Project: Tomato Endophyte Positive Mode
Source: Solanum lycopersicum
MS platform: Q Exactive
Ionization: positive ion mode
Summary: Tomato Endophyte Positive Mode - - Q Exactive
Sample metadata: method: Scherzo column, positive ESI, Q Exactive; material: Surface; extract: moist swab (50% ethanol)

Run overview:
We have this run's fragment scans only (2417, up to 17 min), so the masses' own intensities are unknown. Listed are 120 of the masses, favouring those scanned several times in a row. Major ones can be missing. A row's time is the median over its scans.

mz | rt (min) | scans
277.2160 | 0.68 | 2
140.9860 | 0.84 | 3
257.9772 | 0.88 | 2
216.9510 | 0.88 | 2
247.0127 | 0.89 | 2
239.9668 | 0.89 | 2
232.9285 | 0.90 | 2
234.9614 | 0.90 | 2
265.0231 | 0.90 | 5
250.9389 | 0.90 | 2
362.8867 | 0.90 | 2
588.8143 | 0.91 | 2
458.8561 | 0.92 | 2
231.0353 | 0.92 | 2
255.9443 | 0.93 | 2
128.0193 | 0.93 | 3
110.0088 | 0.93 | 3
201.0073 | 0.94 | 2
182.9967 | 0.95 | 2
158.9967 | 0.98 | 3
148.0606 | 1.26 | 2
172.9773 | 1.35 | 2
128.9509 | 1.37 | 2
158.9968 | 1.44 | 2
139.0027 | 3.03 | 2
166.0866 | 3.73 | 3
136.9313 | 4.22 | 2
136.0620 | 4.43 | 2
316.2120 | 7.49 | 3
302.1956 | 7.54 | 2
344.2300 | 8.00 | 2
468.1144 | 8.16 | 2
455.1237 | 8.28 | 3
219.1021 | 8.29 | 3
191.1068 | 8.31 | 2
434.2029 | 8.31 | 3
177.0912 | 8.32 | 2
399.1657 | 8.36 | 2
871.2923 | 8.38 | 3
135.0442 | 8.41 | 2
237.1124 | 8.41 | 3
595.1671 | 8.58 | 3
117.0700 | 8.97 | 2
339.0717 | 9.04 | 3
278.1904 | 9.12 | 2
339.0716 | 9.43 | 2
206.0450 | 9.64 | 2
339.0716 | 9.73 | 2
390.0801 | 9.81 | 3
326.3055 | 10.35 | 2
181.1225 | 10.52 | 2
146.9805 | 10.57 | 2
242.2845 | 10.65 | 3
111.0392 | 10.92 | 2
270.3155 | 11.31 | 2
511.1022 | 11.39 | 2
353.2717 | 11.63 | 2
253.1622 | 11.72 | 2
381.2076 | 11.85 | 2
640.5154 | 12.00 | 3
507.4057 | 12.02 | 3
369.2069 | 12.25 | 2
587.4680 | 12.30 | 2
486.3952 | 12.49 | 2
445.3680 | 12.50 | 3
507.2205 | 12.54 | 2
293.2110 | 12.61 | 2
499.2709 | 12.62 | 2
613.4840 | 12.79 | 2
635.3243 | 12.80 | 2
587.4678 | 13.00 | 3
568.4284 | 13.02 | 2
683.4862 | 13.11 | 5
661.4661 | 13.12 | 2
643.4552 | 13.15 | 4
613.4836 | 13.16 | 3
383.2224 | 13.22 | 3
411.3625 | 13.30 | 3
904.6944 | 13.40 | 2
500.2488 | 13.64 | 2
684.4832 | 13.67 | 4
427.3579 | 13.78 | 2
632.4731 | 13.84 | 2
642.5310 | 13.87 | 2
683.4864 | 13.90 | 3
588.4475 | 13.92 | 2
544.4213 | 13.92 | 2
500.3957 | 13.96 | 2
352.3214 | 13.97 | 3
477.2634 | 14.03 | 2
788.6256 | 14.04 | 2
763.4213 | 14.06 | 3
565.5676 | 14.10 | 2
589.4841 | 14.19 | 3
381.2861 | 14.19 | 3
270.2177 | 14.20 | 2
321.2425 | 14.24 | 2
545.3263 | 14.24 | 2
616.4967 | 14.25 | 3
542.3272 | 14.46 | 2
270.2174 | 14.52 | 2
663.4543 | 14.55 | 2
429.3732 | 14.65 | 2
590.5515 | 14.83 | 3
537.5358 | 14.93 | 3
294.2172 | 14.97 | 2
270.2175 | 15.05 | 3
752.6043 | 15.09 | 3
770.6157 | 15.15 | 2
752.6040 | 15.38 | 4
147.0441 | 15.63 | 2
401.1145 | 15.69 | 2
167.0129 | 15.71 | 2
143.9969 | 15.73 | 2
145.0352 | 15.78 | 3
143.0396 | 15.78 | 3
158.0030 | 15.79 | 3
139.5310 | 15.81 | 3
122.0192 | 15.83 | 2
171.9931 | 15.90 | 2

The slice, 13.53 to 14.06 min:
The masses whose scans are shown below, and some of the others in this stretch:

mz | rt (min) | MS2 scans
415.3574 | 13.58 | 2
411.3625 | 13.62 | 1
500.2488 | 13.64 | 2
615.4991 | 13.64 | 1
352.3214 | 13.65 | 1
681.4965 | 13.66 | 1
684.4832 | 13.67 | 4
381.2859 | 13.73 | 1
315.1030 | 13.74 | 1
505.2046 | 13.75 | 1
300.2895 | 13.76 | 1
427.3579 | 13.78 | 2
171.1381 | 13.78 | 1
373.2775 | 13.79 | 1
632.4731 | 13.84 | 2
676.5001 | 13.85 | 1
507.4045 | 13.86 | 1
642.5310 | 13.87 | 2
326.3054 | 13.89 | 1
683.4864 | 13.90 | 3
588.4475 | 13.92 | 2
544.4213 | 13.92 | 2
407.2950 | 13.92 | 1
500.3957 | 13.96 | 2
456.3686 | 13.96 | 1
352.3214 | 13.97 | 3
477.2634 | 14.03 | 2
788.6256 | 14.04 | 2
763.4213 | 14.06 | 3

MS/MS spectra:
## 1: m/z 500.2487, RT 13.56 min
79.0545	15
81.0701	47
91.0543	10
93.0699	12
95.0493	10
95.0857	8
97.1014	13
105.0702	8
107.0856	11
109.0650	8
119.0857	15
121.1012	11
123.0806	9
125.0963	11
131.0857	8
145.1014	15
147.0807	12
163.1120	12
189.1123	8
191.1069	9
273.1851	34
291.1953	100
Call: Tentative composition C24H38NO10+. Estimated probability 0.63.
Peak formulas, by exact mass: 291.1953: C18H27O3+ | 273.1851: C18H25O2+ | 191.1069: C12H15O2+ | 189.1123: C9H17O4+ | 163.1120: C11H15O+ | 147.0807: C10H11O+ | 145.1014: C11H13+ | 131.0857: C10H11+ | 125.0963: C8H13O+ | 123.0806: C8H11O+ | 121.1012: C9H13+ | 119.0857: C9H11+ | 109.0650: C7H9O+ | 107.0856: C8H11+ | 105.0702: C8H9+ | 97.1014: C7H13+ | 95.0857: C7H11+ | 95.0493: C6H7O+ | 93.0699: C7H9+ | 91.0543: C7H7+ | 81.0701: C6H9+ | 79.0545: C6H7+

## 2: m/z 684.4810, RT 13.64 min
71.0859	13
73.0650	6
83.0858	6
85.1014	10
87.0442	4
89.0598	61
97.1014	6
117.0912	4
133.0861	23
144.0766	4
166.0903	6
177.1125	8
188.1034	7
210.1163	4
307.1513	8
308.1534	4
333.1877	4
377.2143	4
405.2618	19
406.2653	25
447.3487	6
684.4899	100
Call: By mass alone: 144.0766 C5H10N3O2+, 117.0912 C6H13O2+, 97.1014 C7H13+, 89.0598 C4H9O2+, 87.0442 C4H7O2+, 85.1014 C6H13+, 83.0858 C6H11+, 73.0650 C4H9O+, 71.0859 C5H11+. Possible markers: 89.0598 (polyethylene glycol unit).

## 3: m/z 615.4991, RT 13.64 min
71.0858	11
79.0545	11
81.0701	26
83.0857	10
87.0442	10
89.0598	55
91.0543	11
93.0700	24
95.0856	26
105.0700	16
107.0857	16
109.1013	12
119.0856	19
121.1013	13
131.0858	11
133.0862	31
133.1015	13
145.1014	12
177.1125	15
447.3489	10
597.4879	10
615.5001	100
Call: C39H67O5+; most likely C39H66O5 as [M+H]+. No structure assigned. Estimated probability 0.86. Likely class: Glycerolipids. A better scan would help confirm this.
Peak formulas, by exact mass: 615.5001: C39H67O5+ precursor | 597.4879: C39H65O4+ (H2O lost) | 447.3489: C28H47O4+ | 145.1014: C11H13+ | 133.1015: C10H13+ | 131.0858: C10H11+ | 121.1013: C9H13+ | 119.0856: C9H11+ | 109.1013: C8H13+ | 107.0857: C8H11+ | 105.0700: C8H9+ | 95.0856: C7H11+ | 93.0700: C7H9+ | 91.0543: C7H7+ | 87.0442: C4H7O2+ | 83.0857: C6H11+ | 81.0701: C6H9+ | 79.0545: C6H7+ | 71.0858: C5H11+

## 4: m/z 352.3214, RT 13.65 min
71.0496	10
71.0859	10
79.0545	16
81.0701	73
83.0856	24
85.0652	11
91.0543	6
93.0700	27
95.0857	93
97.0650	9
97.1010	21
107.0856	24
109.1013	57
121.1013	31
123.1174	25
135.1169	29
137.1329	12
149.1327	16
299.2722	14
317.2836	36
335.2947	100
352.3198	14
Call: Tentatively the lipid FA 22:3 (C22H38O2, [M+NH4]+). Estimated probability 0.54.
Peak formulas, by exact mass: 352.3198: C22H42NO2+ precursor | 335.2947: C22H39O2+ (NH3 lost) | 317.2836: C22H37O+ (H2O + NH3 lost) | 299.2722: C22H35+ (2 H2O + NH3 lost) | 149.1327: C11H17+ | 137.1329: C10H17+ | 135.1169: C10H15+ | 123.1174: C9H15+ | 121.1013: C9H13+ | 109.1013: C8H13+ | 107.0856: C8H11+ | 97.1010: C7H13+ | 97.0650: C6H9O+ | 95.0857: C7H11+ | 93.0700: C7H9+ | 91.0543: C7H7+ | 85.0652: C5H9O+ | 83.0856: C6H11+ | 81.0701: C6H9+ | 79.0545: C6H7+ | 71.0859: C5H11+ | 71.0496: C4H7O+

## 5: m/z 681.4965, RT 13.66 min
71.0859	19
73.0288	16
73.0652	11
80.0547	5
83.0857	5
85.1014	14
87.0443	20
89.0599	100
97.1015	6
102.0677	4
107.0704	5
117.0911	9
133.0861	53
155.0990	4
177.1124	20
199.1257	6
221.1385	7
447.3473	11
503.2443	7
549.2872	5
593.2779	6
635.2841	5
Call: By mass alone: 97.1015 C7H13+, 89.0599 C4H9O2+, 87.0443 C4H7O2+, 85.1014 C6H13+, 73.0652 C4H9O+, 73.0288 C3H5O2+, 71.0859 C5H11+. Possible markers: 89.0599 (polyethylene glycol unit). Ranked ion formulas (unconfirmed): C39H69O9+, score 0.15.

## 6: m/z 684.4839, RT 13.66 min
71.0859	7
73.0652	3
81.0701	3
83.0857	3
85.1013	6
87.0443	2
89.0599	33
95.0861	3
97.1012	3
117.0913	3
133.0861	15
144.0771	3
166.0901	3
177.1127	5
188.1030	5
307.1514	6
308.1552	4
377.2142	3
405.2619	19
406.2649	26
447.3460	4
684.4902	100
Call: By mass alone: 117.0913 C6H13O2+, 97.1012 C7H13+, 95.0861 C7H11+, 89.0599 C4H9O2+, 87.0443 C4H7O2+, 85.1013 C6H13+, 83.0857 C6H11+, 81.0701 C6H9+, 73.0652 C4H9O+, 71.0859 C5H11+. Possible markers: 89.0599 (polyethylene glycol unit).

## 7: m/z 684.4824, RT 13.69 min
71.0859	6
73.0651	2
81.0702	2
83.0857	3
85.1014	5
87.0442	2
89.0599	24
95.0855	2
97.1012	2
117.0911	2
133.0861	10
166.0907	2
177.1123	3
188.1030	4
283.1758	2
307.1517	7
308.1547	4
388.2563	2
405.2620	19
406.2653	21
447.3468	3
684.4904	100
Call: By mass alone: 97.1012 C7H13+, 95.0855 C7H11+, 89.0599 C4H9O2+, 87.0442 C4H7O2+, 85.1014 C6H13+, 83.0857 C6H11+, 81.0702 C6H9+, 73.0651 C4H9O+, 71.0859 C5H11+. Possible markers: 89.0599 (polyethylene glycol unit).

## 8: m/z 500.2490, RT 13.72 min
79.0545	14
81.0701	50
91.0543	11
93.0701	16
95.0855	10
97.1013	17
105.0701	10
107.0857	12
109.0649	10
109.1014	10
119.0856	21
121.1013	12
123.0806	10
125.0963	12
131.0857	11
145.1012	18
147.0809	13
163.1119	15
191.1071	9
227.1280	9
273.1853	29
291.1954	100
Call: Tentative composition C24H38NO10+. Estimated probability 0.63.
Peak formulas, by exact mass: 291.1954: C18H27O3+ | 273.1853: C18H25O2+ | 227.1280: C12H19O4+ | 191.1071: C12H15O2+ | 163.1119: C11H15O+ | 147.0809: C10H11O+ | 145.1012: C11H13+ | 131.0857: C10H11+ | 125.0963: C8H13O+ | 123.0806: C8H11O+ | 121.1013: C9H13+ | 119.0856: C9H11+ | 109.1014: C8H13+ | 109.0649: C7H9O+ | 107.0857: C8H11+ | 105.0701: C8H9+ | 97.1013: C7H13+ | 95.0855: C7H11+ | 93.0701: C7H9+ | 91.0543: C7H7+ | 81.0701: C6H9+ | 79.0545: C6H7+

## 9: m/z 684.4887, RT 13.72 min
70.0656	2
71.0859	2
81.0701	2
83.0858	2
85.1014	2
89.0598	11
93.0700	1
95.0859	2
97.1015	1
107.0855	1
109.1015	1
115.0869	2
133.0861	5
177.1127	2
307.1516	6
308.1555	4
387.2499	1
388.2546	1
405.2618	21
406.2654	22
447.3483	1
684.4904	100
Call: By mass alone: 115.0869 C5H11N2O+, 109.1015 C8H13+, 97.1015 C7H13+, 95.0859 C7H11+, 89.0598 C4H9O2+, 85.1014 C6H13+, 83.0858 C6H11+, 81.0701 C6H9+, 71.0859 C5H11+, 70.0656 C4H8N+. Possible markers: 89.0598 (polyethylene glycol unit).

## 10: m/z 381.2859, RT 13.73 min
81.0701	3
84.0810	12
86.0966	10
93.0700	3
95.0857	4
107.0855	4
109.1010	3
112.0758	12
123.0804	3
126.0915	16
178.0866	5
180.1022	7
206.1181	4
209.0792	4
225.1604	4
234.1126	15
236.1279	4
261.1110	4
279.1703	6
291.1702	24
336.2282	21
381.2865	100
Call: Tentative composition C20H37N4O3+. A better scan would help confirm this. Estimated probability 0.71.
Peak formulas, by exact mass: 381.2865: C20H37N4O3+ precursor | 336.2282: C18H30N3O3+ (C2H7N lost) | 279.1703: C15H23N2O3+ | 236.1279: C13H18NO3+ | 225.1604: C12H21N2O2+ | 209.0792: C9H11N3O3+• | 206.1181: C12H16NO2+ | 180.1022: C10H14NO2+ | 178.0866: C10H12NO2+ | 126.0915: C7H12NO+ | 123.0804: C8H11O+ | 112.0758: C6H10NO+ | 109.1010: C8H13+ | 107.0855: C8H11+ | 95.0857: C7H11+ | 93.0700: C7H9+ | 86.0966: C5H12N+ | 84.0810: C5H10N+ | 81.0701: C6H9+
Possible structures for C20H36N4O3 [M+H]+ (probability): CCCCN1C(=O)C(CC(=O)NCCCN(C)C)CC(C(=O)N(C)C)=C1C 25% | none of these 75%

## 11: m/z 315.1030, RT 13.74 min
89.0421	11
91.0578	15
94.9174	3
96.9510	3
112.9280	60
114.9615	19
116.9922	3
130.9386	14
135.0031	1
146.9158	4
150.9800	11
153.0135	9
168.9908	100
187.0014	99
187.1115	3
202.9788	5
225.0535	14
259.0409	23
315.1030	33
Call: [M+H]+ of C12H27OPS3, probably Tribufos, CCCCSP(=O)(SCCCC)SCCCC. Estimated probability 0.72.
Peak formulas, by exact mass: 315.1030: C12H28OPS3+ precursor | 259.0409: C8H20OPS3+ (*SP(=O)(SCCCC)SCCCC) | 225.0535: C8H18OPS2+ (*P(=O)(SCCCC)SCCCC) | 202.9788: C4H12OPS3+ | 168.9908: C4H10OPS2+ | 112.9280: H2OPS2+
Possible structures for C12H27OPS3 [M+H]+ (probability): Tribufos, CCCCSP(=O)(SCCCC)SCCCC 72% | none of these 28%

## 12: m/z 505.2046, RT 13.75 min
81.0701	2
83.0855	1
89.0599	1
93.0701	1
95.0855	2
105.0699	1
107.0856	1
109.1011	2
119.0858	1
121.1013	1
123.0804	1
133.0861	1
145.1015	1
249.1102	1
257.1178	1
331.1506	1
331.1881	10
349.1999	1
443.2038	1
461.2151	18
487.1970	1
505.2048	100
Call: Tentative composition C24H34NaO10+. Estimated probability 0.75.
Peak formulas, by exact mass: 505.2048: C24H34NaO10+ precursor | 487.1970: C24H32NaO9+ (H2O lost) | 461.2151: C23H34NaO8+ (CO2 lost) | 443.2038: C23H32NaO7+ (CH2O3 lost) | 331.1881: C18H28NaO4+ | 249.1102: C12H18NaO4+ | 119.0858: C9H11+ | 109.1011: C8H13+ | 107.0856: C8H11+ | 105.0699: C8H9+ | 95.0855: C7H11+ | 93.0701: C7H9+ | 89.0599: C4H9O2+ | 81.0701: C6H9+

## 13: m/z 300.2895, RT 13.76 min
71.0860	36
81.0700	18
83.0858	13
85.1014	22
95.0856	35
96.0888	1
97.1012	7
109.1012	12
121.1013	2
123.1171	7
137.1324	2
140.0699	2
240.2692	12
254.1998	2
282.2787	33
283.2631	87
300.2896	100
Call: [M+H]+ of C18H37NO2; probably Palmitoylethanolamide, CCCCCCCCCCCCCCCC(=O)NCCO or a near isomer. Estimated probability 0.75.
Peak formulas, by exact mass: 300.2896: C18H38NO2+ precursor | 283.2631: C18H35O2+ (NH3 lost) | 282.2787: C18H36NO+ (H2O lost) | 240.2692: C16H34N+ (C2H4O2 lost) | 123.1171: C9H15+ | 109.1012: C8H13+ | 97.1012: C7H13+ | 95.0856: C7H11+ | 85.1014: C6H13+ | 83.0858: C6H11+ | 81.0700: C6H9+ | 71.0860: C5H11+

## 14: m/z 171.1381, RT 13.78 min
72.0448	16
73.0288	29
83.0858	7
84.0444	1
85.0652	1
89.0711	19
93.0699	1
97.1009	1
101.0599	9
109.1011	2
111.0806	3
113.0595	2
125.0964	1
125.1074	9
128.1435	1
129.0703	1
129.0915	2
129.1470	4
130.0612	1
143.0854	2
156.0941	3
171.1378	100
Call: Tentatively the lipid FA 10:1 (C10H18O2, [M+H]+).

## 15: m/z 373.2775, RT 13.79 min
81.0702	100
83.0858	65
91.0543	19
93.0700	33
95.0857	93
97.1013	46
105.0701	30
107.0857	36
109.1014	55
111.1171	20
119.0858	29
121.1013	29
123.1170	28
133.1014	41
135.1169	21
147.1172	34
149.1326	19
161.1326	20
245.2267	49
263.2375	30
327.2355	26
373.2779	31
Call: Neutral losses: C2H6O to 327.2355. By mass alone: 161.1326 C12H17+, 149.1326 C11H17+, 147.1172 C11H15+, 135.1169 C10H15+, 133.1014 C10H13+, 123.1170 C9H15+, 121.1013 C9H13+, 119.0858 C9H11+, 111.1171 C8H15+, 109.1014 C8H13+, 107.0857 C8H11+, 105.0701 C8H9+, 97.1013 C7H13+, 95.0857 C7H11+, 93.0700 C7H9+, 91.0543 C7H7+, 83.0858 C6H11+, 81.0702 C6H9+. Possible markers: 91.0543 (benzyl or tropylium). Ranked ion formulas (unconfirmed): C21H41O3S+, score 0.39.

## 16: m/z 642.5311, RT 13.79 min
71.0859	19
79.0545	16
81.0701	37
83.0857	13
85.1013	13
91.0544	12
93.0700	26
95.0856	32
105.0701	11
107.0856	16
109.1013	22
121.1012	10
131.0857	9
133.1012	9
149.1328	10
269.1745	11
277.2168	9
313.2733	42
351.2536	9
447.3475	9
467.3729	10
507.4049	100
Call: Tentative composition C37H72NO7+. Another ion of the same compound would help confirm this. Estimated probability 0.61.
Peak formulas, by exact mass: 467.3729: C28H51O5+ | 351.2536: C21H35O4+ | 313.2733: C19H37O3+ | 277.2168: C18H29O2+ | 269.1745: C15H25O4+ | 149.1328: C11H17+ | 133.1012: C10H13+ | 131.0857: C10H11+ | 121.1012: C9H13+ | 109.1013: C8H13+ | 107.0856: C8H11+ | 105.0701: C8H9+ | 95.0856: C7H11+ | 93.0700: C7H9+ | 91.0544: C7H7+ | 85.1013: C6H13+ | 83.0857: C6H11+ | 81.0701: C6H9+ | 79.0545: C6H7+ | 71.0859: C5H11+

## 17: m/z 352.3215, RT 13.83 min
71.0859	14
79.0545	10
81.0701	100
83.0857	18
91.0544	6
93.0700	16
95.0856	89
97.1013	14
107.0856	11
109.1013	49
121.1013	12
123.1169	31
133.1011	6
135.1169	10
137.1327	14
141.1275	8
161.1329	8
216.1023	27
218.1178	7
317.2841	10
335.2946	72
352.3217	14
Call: Tentatively the lipid FA 22:3 (C22H38O2, [M+NH4]+). Estimated probability 0.55.
Peak formulas, by exact mass: 352.3217: C22H42NO2+ precursor | 335.2946: C22H39O2+ (NH3 lost) | 317.2841: C22H37O+ (H2O + NH3 lost) | 161.1329: C12H17+ | 141.1275: C9H17O+ | 137.1327: C10H17+ | 135.1169: C10H15+ | 133.1011: C10H13+ | 123.1169: C9H15+ | 121.1013: C9H13+ | 109.1013: C8H13+ | 107.0856: C8H11+ | 97.1013: C7H13+ | 95.0856: C7H11+ | 93.0700: C7H9+ | 91.0544: C7H7+ | 83.0857: C6H11+ | 81.0701: C6H9+ | 79.0545: C6H7+ | 71.0859: C5H11+

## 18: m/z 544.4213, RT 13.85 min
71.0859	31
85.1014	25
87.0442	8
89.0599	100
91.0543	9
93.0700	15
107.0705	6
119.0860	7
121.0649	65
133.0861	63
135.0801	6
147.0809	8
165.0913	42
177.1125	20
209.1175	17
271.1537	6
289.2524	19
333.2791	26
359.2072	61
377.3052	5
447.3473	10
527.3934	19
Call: Ion formula C30H58NO7+; adduct and structure open. Estimated probability 1.00. Likely class: Benzene and substituted derivatives.
Peak formulas, by exact mass: 527.3934: C30H55O7+ (NH3 lost) | 447.3473: C28H47O4+ | 359.2072: C18H31O7+ | 289.2524: C20H33O+ | 271.1537: C14H23O5+ | 209.1175: C12H17O3+ | 165.0913: C10H13O2+ | 147.0809: C10H11O+ | 135.0801: C9H11O+ | 121.0649: C8H9O+ | 119.0860: C9H11+ | 107.0705: C4H11O3+ | 93.0700: C7H9+ | 91.0543: C7H7+ | 87.0442: C4H7O2+ | 85.1014: C6H13+ | 71.0859: C5H11+

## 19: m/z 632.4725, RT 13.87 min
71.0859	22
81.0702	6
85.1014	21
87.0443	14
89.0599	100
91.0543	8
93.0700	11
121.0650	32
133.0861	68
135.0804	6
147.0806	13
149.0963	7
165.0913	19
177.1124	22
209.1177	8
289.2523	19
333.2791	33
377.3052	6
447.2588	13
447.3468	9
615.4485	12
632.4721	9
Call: Level 3: related to the [M+NH4]+ ion of Nonoxynol-9, CCCCCCCCCc1ccc(OCCOCCOCCOCCOCCOCCOCCOCCOCCO)cc1, with +CH2 -O (-1.9793 Da). (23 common, 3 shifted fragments) So [M+NH4]+ of C34H62O9. The scaffold is a hypothesis.
Peak formulas, by exact mass: 632.4721: C34H66NO9+ precursor | 615.4485: C34H63O9+ (NH3 lost) | 333.2791: C22H37O2+ | 289.2523: C20H33O+ | 209.1177: C12H17O3+ | 165.0913: C10H13O2+ | 149.0963: C10H13O+ | 147.0806: C10H11O+ | 135.0804: C9H11O+ | 121.0650: C8H9O+ | 93.0700: C7H9+ | 91.0543: C7H7+ | 87.0443: C4H7O2+ | 85.1014: C6H13+ | 71.0859: C5H11+

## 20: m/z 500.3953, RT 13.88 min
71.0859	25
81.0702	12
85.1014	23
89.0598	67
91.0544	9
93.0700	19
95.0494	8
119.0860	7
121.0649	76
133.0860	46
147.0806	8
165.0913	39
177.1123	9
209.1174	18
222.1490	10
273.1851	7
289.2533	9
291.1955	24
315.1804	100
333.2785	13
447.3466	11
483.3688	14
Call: [M+NH4]+ of C28H50O6; a weak lead is CCCCCCCCCCCCc1ccc(OCCOCCOCCOCCOCCO)cc1 or something close to it. Estimated probability 0.51.
Peak formulas, by exact mass: 483.3688: C28H51O6+ (NH3 lost) | 447.3466: C28H47O4+ (2 H2O + NH3 lost) | 315.1804: C16H27O6+ | 273.1851: C18H25O2+ | 222.1490: C13H20NO2+ | 209.1174: C12H17O3+ | 165.0913: C10H13O2+ | 147.0806: C10H11O+ | 121.0649: C8H9O+ | 119.0860: C9H11+ | 95.0494: C6H7O+ | 93.0700: C7H9+ | 91.0544: C7H7+ | 85.1014: C6H13+ | 81.0702: C6H9+ | 71.0859: C5H11+
Possible structures for C28H50O6 [M+NH4]+ (probability): CCCCCCCCCCCCc1ccc(OCCOCCOCCOCCOCCO)cc1 32% | none of these 68%

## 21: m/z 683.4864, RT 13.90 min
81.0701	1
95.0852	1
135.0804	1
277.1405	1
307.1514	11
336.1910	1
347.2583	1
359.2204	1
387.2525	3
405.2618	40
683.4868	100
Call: Ranked ion formulas (unconfirmed): C40H68NaO7+, score 0.44.

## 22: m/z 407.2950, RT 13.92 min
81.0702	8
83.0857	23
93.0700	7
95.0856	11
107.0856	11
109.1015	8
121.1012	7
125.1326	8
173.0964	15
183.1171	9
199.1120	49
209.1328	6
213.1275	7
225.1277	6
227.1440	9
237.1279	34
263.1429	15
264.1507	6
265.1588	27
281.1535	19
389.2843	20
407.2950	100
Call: Ion formula C28H39O2+; adduct and structure open. Estimated probability 0.97.
Peak formulas, by exact mass: 407.2950: C28H39O2+ precursor | 389.2843: C28H37O+ (H2O lost) | 281.1535: C19H21O2+ | 265.1588: C19H21O+ | 264.1507: C19H20O+• | 263.1429: C19H19O+ | 237.1279: C17H17O+ | 227.1440: C16H19O+ | 225.1277: C16H17O+ | 213.1275: C15H17O+ | 209.1328: C16H17+ | 199.1120: C14H15O+ | 183.1171: C14H15+ | 173.0964: C12H13O+ | 125.1326: C9H17+ | 121.1012: C9H13+ | 109.1015: C8H13+ | 107.0856: C8H11+ | 95.0856: C7H11+ | 93.0700: C7H9+ | 83.0857: C6H11+ | 81.0702: C6H9+

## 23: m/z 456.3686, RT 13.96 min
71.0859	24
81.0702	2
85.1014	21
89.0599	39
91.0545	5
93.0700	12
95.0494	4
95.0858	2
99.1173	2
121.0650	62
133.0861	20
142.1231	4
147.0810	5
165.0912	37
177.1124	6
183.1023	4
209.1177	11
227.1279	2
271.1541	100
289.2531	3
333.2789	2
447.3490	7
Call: C26H50NO5+; most likely C26H46O5 as [M+NH4]+. No structure assigned. Estimated probability 0.98.
Peak formulas, by exact mass: 271.1541: C14H23O5+ | 209.1177: C12H17O3+ | 165.0912: C10H13O2+ | 147.0810: C10H11O+ | 121.0650: C8H9O+ | 95.0494: C6H7O+ | 93.0700: C7H9+ | 91.0545: C7H7+ | 85.1014: C6H13+ | 71.0859: C5H11+

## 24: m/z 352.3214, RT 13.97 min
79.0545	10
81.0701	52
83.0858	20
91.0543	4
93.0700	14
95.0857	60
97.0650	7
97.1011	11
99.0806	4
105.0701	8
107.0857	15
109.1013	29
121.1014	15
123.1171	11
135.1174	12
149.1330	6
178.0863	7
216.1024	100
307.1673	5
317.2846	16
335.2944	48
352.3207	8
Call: Tentative composition C22H42NO2+. Estimated probability 0.86.
Peak formulas, by exact mass: 352.3207: C22H42NO2+ precursor | 335.2944: C22H39O2+ (NH3 lost) | 317.2846: C22H37O+ (H2O + NH3 lost) | 149.1330: C11H17+ | 135.1174: C10H15+ | 123.1171: C9H15+ | 121.1014: C9H13+ | 109.1013: C8H13+ | 107.0857: C8H11+ | 105.0701: C8H9+ | 97.1011: C7H13+ | 97.0650: C6H9O+ | 95.0857: C7H11+ | 93.0700: C7H9+ | 83.0858: C6H11+ | 81.0701: C6H9+ | 79.0545: C6H7+

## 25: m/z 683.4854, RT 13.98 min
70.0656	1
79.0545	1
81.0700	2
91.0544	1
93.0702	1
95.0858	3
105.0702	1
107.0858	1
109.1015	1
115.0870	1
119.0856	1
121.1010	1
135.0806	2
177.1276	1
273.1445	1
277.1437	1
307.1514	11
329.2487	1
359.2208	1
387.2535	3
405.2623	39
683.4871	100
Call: By mass alone: 95.0858 C7H11+, 81.0700 C6H9+. Ranked ion formulas (unconfirmed): C40H68NaO7+, score 0.22; C37H67N2O9+, score 0.11.

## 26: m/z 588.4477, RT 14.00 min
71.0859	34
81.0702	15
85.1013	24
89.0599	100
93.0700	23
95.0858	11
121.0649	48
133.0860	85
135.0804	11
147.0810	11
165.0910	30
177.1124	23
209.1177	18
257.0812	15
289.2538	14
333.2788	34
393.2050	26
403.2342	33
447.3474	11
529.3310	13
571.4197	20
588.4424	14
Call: [M+NH4]+ of C32H58O8; a weak lead is CCCCCCCCCCCCc1ccc(OCCOCCOCCOCCOCCOCCOCCO)cc1 or something close to it. Estimated probability 0.51.
Peak formulas, by exact mass: 588.4424: C32H62NO8+ precursor | 571.4197: C32H59O8+ (NH3 lost) | 403.2342: C20H35O8+ | 289.2538: C20H33O+ | 209.1177: C12H17O3+ | 165.0910: C10H13O2+ | 147.0810: C10H11O+ | 135.0804: C9H11O+ | 121.0649: C8H9O+ | 95.0858: C7H11+ | 93.0700: C7H9+ | 85.1013: C6H13+ | 81.0702: C6H9+ | 71.0859: C5H11+
Possible structures for C32H58O8 [M+NH4]+ (probability): CCCCCCCCCCCCc1ccc(OCCOCCOCCOCCOCCOCCOCCO)cc1 9% | CCCCCCCCCCC(C)c1ccc(OCCOCCOCCOCCOCCOCCOCCO)cc1 (in silico) 3% | none of these 88%

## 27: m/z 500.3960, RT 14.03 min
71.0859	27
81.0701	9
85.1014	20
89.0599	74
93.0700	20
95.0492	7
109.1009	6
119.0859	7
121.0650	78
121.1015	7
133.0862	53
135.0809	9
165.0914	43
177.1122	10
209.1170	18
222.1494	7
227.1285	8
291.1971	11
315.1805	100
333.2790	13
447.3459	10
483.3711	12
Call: [M+NH4]+ of C28H50O6; a weak lead is CCCCCCCCCCCCc1ccc(OCCOCCOCCOCCOCCO)cc1 or something close to it. Estimated probability 0.51.
Peak formulas, by exact mass: 483.3711: C28H51O6+ (NH3 lost) | 447.3459: C28H47O4+ (2 H2O + NH3 lost) | 315.1805: C16H27O6+ | 227.1285: C12H19O4+ | 222.1494: C13H20NO2+ | 209.1170: C12H17O3+ | 165.0914: C10H13O2+ | 135.0809: C9H11O+ | 121.1015: C9H13+ | 121.0650: C8H9O+ | 119.0859: C9H11+ | 109.1009: C8H13+ | 95.0492: C6H7O+ | 93.0700: C7H9+ | 85.1014: C6H13+ | 81.0701: C6H9+ | 71.0859: C5H11+
Possible structures for C28H50O6 [M+NH4]+ (probability): CCCCCCCCCCCCc1ccc(OCCOCCOCCOCCOCCO)cc1 32% | none of these 68%

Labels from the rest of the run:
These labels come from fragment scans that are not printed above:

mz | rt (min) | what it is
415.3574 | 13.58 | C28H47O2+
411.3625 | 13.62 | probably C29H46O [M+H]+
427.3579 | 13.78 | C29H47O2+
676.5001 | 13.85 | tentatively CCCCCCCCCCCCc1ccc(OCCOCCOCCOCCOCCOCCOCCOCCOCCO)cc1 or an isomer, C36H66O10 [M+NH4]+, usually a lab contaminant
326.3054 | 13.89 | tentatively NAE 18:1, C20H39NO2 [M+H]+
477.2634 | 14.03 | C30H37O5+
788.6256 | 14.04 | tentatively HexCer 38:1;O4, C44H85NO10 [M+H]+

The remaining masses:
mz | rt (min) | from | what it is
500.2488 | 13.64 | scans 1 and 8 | tentatively C24H38NO10+
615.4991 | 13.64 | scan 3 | probably C39H66O5 [M+H]+
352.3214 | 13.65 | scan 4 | tentatively FA 22:3, C22H38O2 [M+NH4]+
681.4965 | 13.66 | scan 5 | unknown
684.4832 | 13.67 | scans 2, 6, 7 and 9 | unknown
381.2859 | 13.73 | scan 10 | tentatively C20H37N4O3+
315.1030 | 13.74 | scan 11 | likely Tribufos, C12H27OPS3 [M+H]+
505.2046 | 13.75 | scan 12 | tentatively C24H34NaO10+
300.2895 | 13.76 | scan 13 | likely Palmitoylethanolamide or an isomer, C18H37NO2 [M+H]+
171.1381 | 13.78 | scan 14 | tentatively FA 10:1, C10H18O2 [M+H]+
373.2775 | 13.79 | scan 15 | unknown
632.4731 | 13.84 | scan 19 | probably C34H62O9 [M+NH4]+, in a PEG-type series, so probably a contaminant
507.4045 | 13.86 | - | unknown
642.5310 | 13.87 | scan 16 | tentatively C37H72NO7+
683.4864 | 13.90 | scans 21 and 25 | unknown
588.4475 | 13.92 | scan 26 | tentatively CCCCCCCCCCCCc1ccc(OCCOCCOCCOCCOCCOCCOCCO)cc1 or an isomer, C32H58O8 [M+NH4]+, usually a lab contaminant
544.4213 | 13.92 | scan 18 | C30H58NO7+, in a PEG-type series, so probably a contaminant
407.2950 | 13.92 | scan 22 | C28H39O2+
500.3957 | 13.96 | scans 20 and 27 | tentatively CCCCCCCCCCCCc1ccc(OCCOCCOCCOCCOCCO)cc1 or an isomer, C28H50O6 [M+NH4]+, usually a lab contaminant
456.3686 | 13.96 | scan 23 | probably C26H46O5 [M+NH4]+, in a PEG-type series, so probably a contaminant
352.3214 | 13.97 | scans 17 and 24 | tentatively FA 22:3, C22H38O2 [M+NH4]+
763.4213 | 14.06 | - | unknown